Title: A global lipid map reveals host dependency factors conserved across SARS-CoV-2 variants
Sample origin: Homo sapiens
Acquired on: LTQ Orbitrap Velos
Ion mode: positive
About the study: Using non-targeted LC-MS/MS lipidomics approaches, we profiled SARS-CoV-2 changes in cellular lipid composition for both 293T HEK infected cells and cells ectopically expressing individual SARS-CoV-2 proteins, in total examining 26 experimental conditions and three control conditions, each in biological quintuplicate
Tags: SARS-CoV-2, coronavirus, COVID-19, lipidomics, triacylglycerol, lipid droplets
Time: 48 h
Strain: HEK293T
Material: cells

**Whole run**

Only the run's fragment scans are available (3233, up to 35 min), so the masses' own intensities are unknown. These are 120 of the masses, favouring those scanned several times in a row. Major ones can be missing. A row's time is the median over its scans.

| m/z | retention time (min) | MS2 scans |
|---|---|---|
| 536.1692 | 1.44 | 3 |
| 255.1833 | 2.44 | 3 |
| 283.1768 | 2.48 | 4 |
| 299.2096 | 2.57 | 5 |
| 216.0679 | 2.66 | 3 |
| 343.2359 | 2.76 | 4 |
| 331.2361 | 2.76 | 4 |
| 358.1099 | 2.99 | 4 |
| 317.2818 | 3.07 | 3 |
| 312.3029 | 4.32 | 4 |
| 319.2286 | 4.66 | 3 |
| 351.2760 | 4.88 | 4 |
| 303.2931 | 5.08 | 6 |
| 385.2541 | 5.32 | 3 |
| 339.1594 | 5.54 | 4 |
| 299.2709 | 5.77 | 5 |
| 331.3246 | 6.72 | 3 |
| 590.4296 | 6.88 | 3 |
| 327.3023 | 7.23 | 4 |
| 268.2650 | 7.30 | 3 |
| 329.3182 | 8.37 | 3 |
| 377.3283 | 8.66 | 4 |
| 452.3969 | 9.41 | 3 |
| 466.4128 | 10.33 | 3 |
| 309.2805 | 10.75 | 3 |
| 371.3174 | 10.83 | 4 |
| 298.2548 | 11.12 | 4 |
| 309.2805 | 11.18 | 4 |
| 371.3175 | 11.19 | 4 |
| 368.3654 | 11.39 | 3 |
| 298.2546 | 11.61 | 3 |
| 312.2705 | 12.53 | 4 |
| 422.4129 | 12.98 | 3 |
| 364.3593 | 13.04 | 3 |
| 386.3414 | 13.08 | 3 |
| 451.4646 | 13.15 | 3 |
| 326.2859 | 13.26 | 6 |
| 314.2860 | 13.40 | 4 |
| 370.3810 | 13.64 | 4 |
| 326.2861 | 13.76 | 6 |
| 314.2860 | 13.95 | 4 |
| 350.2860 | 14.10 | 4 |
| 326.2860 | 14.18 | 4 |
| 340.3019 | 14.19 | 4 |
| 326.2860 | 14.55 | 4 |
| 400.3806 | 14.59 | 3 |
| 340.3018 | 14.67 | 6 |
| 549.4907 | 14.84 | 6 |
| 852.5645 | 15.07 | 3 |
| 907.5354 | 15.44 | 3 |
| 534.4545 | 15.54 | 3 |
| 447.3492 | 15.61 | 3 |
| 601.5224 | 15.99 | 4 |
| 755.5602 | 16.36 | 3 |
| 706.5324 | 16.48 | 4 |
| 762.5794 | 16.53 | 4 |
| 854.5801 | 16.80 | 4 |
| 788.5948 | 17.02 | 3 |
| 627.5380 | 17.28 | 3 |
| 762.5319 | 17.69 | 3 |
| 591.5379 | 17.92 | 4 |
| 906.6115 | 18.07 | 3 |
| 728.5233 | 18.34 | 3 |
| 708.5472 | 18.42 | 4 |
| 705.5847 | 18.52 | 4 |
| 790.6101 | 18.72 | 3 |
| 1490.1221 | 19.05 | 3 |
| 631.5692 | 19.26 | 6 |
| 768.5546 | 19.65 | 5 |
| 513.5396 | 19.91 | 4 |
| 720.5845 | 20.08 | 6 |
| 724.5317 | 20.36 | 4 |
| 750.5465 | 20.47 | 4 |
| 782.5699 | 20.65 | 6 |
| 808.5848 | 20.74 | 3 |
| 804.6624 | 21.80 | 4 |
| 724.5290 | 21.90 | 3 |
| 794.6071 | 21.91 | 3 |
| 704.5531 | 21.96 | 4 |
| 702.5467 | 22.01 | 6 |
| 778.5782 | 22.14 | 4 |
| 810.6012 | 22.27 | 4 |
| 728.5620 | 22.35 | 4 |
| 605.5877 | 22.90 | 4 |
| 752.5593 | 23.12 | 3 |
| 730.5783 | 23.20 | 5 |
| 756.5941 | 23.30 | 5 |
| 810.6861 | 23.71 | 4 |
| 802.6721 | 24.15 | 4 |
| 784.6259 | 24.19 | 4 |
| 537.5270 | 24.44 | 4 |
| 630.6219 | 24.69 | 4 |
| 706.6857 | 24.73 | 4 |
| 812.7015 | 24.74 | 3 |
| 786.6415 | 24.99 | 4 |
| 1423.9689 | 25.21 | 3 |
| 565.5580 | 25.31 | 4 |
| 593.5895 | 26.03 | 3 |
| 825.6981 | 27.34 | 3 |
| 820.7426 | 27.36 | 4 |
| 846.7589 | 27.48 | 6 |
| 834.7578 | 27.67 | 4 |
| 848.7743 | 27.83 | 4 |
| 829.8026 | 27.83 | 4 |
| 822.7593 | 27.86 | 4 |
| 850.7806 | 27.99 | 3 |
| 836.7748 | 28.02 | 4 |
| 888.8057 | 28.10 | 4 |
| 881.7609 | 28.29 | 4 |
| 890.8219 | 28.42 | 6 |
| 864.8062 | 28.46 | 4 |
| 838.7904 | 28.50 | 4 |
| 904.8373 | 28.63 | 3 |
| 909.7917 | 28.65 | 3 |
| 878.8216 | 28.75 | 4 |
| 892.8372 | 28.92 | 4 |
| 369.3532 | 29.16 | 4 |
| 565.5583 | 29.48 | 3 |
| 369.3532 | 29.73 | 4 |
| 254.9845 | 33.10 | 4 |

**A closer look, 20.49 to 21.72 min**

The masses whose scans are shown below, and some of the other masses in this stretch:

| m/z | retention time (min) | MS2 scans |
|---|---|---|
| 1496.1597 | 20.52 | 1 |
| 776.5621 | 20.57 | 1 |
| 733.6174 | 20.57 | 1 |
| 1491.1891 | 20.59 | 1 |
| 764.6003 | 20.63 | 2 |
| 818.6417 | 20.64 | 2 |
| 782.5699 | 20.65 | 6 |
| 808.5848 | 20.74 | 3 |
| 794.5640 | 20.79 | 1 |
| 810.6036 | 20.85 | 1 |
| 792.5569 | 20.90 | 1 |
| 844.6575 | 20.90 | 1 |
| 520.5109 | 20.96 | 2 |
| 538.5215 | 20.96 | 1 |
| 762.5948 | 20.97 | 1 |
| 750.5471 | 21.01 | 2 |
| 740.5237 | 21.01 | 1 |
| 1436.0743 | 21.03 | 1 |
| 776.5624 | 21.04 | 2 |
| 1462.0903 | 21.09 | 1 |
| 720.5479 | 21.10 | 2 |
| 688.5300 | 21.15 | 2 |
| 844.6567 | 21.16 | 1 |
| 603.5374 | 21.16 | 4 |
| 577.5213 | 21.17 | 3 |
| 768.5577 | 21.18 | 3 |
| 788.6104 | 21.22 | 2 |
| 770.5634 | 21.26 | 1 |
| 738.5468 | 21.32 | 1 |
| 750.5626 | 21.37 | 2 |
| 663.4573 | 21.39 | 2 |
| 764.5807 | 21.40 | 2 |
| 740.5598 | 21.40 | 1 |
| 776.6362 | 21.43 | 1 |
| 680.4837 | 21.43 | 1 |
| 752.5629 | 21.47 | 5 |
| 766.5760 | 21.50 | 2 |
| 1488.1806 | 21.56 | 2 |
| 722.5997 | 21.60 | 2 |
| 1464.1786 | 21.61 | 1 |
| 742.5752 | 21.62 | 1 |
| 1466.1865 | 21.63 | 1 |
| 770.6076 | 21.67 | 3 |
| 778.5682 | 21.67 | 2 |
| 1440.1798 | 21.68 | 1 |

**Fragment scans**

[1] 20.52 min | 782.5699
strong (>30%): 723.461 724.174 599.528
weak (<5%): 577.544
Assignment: Tentative composition C42H82NNaO8P+. Much of the strong signal is not assigned to this ion.

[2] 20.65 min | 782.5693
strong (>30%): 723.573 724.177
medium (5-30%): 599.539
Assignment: Tentative composition C42H82NNaO8P+. This scan alone may not settle the call. Estimated probability 0.52.
Assigned peaks:
  723.573 = C41H81NaO6P+ (CHNO2 lost)
  599.539 = C38H72NaO3+

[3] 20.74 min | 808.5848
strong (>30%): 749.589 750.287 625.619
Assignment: Ion formula C44H84NNaO8P+; adduct and structure open. Estimated probability 0.91. Likely class: Glycerophospholipids. This scan alone may not settle the call.
Assigned peaks:
  749.589 = C43H83NaO6P+ (CHNO2 lost)
  625.619 = C43H79NO+•

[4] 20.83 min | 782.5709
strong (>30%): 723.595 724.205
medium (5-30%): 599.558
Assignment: Tentative composition C42H82NNaO8P+. This scan alone may not settle the call.

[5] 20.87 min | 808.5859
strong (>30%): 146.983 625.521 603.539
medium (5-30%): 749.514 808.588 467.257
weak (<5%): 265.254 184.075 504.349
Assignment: Ion formula C44H84NNaO8P+; adduct and structure open. Estimated probability 0.95. Likely class: Glycerophospholipids.
Assigned peaks:
  808.588 = C44H84NNaO8P+ precursor
  749.514 = C41H75NaO8P+ (C3H9N lost)
  603.539 = C39H71O4+
  467.257 = C23H41NaO6P+
  265.254 = C18H33O+
  146.983 = C2H5NaO4P+

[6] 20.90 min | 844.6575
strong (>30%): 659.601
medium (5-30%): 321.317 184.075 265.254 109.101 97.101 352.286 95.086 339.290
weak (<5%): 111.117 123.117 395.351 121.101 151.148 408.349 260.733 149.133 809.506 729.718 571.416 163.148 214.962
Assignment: Fragments with one fitting formula: 109.101 C8H13+, 97.101 C7H13+, 95.086 C7H11+. Formula: undetermined. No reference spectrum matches.

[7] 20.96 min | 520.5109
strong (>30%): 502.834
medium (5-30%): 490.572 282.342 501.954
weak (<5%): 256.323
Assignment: Ion formula C34H66NO2+; adduct and structure open. This scan alone may not settle the call. Much of the strong signal is not assigned to this ion.

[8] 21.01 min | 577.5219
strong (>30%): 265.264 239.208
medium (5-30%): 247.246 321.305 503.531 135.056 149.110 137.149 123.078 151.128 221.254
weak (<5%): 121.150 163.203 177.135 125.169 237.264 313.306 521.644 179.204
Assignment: Ion formula C37H69O4+; adduct and structure open. This scan alone may not settle the call. Much of the strong signal is not assigned to this ion.

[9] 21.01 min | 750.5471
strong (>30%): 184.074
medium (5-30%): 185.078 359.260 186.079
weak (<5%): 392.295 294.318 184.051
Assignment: Tentative composition C43H77NO7P+. Estimated probability 0.82. Likely class: Glycerophospholipids.
Assigned peaks:
  359.260 = C23H35O3+
  184.074 = C5H15NO4P+

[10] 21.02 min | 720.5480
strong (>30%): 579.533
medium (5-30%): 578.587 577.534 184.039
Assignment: Tentative composition C39H77NO8P+. The selected precursor is its M+2 isotope peak.

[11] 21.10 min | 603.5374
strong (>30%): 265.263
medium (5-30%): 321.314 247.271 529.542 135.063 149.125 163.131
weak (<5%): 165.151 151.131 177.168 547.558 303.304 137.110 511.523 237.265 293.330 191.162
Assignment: Ion formula C39H71O4+; adduct and structure open. This scan alone may not settle the call. Much of the strong signal is not assigned to this ion.

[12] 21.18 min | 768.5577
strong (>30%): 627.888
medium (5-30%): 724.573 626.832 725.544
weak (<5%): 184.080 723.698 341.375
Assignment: Tentative composition C43H79NO8P+. Much of the strong signal is not assigned to this ion.

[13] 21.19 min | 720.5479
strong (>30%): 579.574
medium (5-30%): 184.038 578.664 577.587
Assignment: Tentative composition C39H77NO8P+. The selected precursor is its M+2 isotope peak. Estimated probability 0.75.

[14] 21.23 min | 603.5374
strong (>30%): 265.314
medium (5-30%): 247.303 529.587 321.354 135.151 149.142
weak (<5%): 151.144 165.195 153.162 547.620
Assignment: Tentative composition C39H71O4+. Much of the strong signal is not assigned to this ion.

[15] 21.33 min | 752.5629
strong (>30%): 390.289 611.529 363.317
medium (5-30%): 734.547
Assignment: Tentative composition C43H79NO7P+. This scan alone may not settle the call.

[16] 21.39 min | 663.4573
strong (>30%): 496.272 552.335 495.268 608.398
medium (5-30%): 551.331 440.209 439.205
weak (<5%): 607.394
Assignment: Likely Tris(2,4-di-tert-butylphenyl)phosphate, CC(C)(C)c1ccc(OP(=O)(Oc2ccc(C(C)(C)C)cc2C(C)(C)C)Oc2ccc(C(C)(C)C)cc2C(C)(C)C)c(C(C)(C)C)c1 (C42H63O4P, [M+H]+).

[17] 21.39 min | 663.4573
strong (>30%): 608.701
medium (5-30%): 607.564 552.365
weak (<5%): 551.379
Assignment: Ion formula C42H64O4P+; adduct and structure open. This scan alone may not settle the call. Much of the strong signal is not assigned to this ion.

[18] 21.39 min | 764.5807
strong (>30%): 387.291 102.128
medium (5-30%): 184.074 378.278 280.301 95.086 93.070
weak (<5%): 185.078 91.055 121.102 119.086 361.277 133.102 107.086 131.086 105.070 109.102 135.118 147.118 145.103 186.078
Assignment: Fragments with one fitting formula: 102.128 C6H16N+, 95.086 C7H11+, 93.070 C7H9+. Formula: undetermined. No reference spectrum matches.

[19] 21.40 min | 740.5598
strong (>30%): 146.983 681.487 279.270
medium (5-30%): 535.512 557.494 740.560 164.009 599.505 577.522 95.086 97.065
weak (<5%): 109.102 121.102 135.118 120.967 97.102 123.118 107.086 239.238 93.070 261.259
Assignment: Likely formula C40H80NO7P ([M+Na]+, ion C40H80NNaO7P+). Estimated probability 0.88. Likely class: Glycerophospholipids.
Assigned peaks:
  740.560 = C40H80NNaO7P+ precursor
  681.487 = C37H71NaO7P+ (C3H9N lost)
  577.522 = C37H69O4+
  557.494 = C35H66NaO3+
  535.512 = C35H67O3+
  279.270 = C19H35O+
  164.009 = C2H8NNaO4P+
  146.983 = C2H5NaO4P+
  135.118 = C10H15+
  121.102 = C9H13+
  109.102 = C8H13+
  97.065 = C6H9O+
  95.086 = C7H11+

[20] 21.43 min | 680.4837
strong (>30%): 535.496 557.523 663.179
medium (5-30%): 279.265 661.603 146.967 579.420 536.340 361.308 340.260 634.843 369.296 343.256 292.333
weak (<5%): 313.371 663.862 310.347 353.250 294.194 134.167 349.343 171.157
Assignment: Tentative composition C42H67NO4P+. This ion alone may not settle the call. Much of the strong signal is not assigned to this ion.

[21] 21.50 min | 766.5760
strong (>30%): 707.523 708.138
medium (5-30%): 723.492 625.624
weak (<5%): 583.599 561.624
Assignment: Tentative composition C44H81NO7P+. This scan alone may not settle the call. Much of the strong signal is not assigned to this ion.

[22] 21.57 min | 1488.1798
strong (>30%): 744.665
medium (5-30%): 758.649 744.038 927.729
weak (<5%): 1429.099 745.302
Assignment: Tentative composition C84H165N2O14P2+. This ion alone may not settle the call. Much of the strong signal is not assigned to this ion.

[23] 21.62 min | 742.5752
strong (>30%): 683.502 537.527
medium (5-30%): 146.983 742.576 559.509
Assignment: Likely formula C40H82NO7P ([M+Na]+, ion C40H82NNaO7P+). Estimated probability 0.95. Likely class: Glycerophospholipids.
Assigned peaks:
  742.576 = C40H82NNaO7P+ precursor
  683.502 = C37H73NaO7P+ (C3H9N lost)
  559.509 = C35H68NaO3+
  537.527 = C35H69O3+
  146.983 = C2H5NaO4P+

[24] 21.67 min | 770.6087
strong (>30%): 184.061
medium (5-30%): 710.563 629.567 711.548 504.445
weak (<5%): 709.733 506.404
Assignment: Tentative composition C44H85NO7P+. This scan alone may not settle the call. Estimated probability 0.79.
Assigned peaks:
  710.563 = C42H79O6P+•
  629.567 = C38H78O4P+
  504.445 = C32H58NO3+
  184.061 = C8H10NO4+

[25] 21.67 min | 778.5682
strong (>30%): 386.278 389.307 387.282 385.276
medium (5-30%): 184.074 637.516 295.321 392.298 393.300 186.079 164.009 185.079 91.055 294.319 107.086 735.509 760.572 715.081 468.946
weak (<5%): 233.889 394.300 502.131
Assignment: Fragments with one fitting formula: 107.086 C8H11+, 91.055 C7H7+. Formula: undetermined. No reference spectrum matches.

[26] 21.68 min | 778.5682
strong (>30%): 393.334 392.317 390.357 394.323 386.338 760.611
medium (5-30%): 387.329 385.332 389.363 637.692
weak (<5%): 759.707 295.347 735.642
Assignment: Tentative composition C45H79NO7P+. The selected precursor is its M+2 isotope peak.

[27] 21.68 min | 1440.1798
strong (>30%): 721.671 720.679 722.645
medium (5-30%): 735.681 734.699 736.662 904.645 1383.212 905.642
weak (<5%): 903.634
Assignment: Tentative composition C80H165N2O14P2+. This ion alone may not settle the call. Much of the strong signal is not assigned to this ion.

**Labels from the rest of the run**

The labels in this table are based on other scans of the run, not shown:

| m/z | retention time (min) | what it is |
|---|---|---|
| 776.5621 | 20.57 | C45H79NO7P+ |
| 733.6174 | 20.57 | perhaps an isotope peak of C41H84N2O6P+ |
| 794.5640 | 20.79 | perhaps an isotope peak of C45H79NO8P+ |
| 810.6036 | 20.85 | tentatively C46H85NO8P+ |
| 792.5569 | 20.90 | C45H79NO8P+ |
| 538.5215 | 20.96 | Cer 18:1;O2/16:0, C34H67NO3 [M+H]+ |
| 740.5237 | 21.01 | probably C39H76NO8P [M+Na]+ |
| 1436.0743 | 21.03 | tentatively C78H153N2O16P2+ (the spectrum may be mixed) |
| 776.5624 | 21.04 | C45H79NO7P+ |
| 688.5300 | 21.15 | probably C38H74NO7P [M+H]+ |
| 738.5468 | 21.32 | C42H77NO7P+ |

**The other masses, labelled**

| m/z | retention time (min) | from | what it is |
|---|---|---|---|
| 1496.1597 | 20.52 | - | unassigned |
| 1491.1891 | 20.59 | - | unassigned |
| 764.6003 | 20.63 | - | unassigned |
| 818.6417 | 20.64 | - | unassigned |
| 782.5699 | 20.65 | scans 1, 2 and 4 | tentatively C42H82NNaO8P+ (the spectrum may be mixed) |
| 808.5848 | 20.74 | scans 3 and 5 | probably C44H84NNaO8P+ |
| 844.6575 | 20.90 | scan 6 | unassigned |
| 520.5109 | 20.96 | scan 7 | probably C34H66NO2+ (the spectrum may be mixed) |
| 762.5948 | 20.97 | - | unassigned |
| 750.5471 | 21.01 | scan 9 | tentatively C43H77NO7P+ |
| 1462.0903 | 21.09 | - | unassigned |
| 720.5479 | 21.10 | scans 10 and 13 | perhaps an isotope peak of C39H77NO8P+ |
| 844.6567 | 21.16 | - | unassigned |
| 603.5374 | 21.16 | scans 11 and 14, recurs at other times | probably C39H71O4+ (the spectrum may be mixed) (perhaps background, or a peak's tail) |
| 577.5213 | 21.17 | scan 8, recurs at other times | probably C37H69O4+ (the spectrum may be mixed) (perhaps background, or a peak's tail) |
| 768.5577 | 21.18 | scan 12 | tentatively C43H79NO8P+ (the spectrum may be mixed) |
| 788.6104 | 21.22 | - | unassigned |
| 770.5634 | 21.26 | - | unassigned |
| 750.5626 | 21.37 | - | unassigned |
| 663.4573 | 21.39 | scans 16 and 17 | likely Tris(2,4-di-tert-butylphenyl)phosphate, C42H63O4P [M+H]+, usually a lab contaminant |
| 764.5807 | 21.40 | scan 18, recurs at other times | unassigned (perhaps background, or a peak's tail) |
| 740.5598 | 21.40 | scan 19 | probably C40H80NO7P [M+Na]+ |
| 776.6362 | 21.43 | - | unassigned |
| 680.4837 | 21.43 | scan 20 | tentatively C42H67NO4P+ (the spectrum may be mixed) |
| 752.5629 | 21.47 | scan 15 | tentatively C43H79NO7P+ |
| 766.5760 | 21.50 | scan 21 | tentatively C44H81NO7P+ (the spectrum may be mixed) |
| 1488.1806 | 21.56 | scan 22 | tentatively C84H165N2O14P2+ (the spectrum may be mixed) |
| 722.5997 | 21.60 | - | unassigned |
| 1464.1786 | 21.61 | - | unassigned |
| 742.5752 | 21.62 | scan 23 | probably C40H82NO7P [M+Na]+ |
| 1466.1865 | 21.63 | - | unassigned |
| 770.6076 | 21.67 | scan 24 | tentatively C44H85NO7P+ |
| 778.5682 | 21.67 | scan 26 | perhaps an isotope peak of C45H79NO7P+ |
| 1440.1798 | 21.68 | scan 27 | tentatively C80H165N2O14P2+ (the spectrum may be mixed) |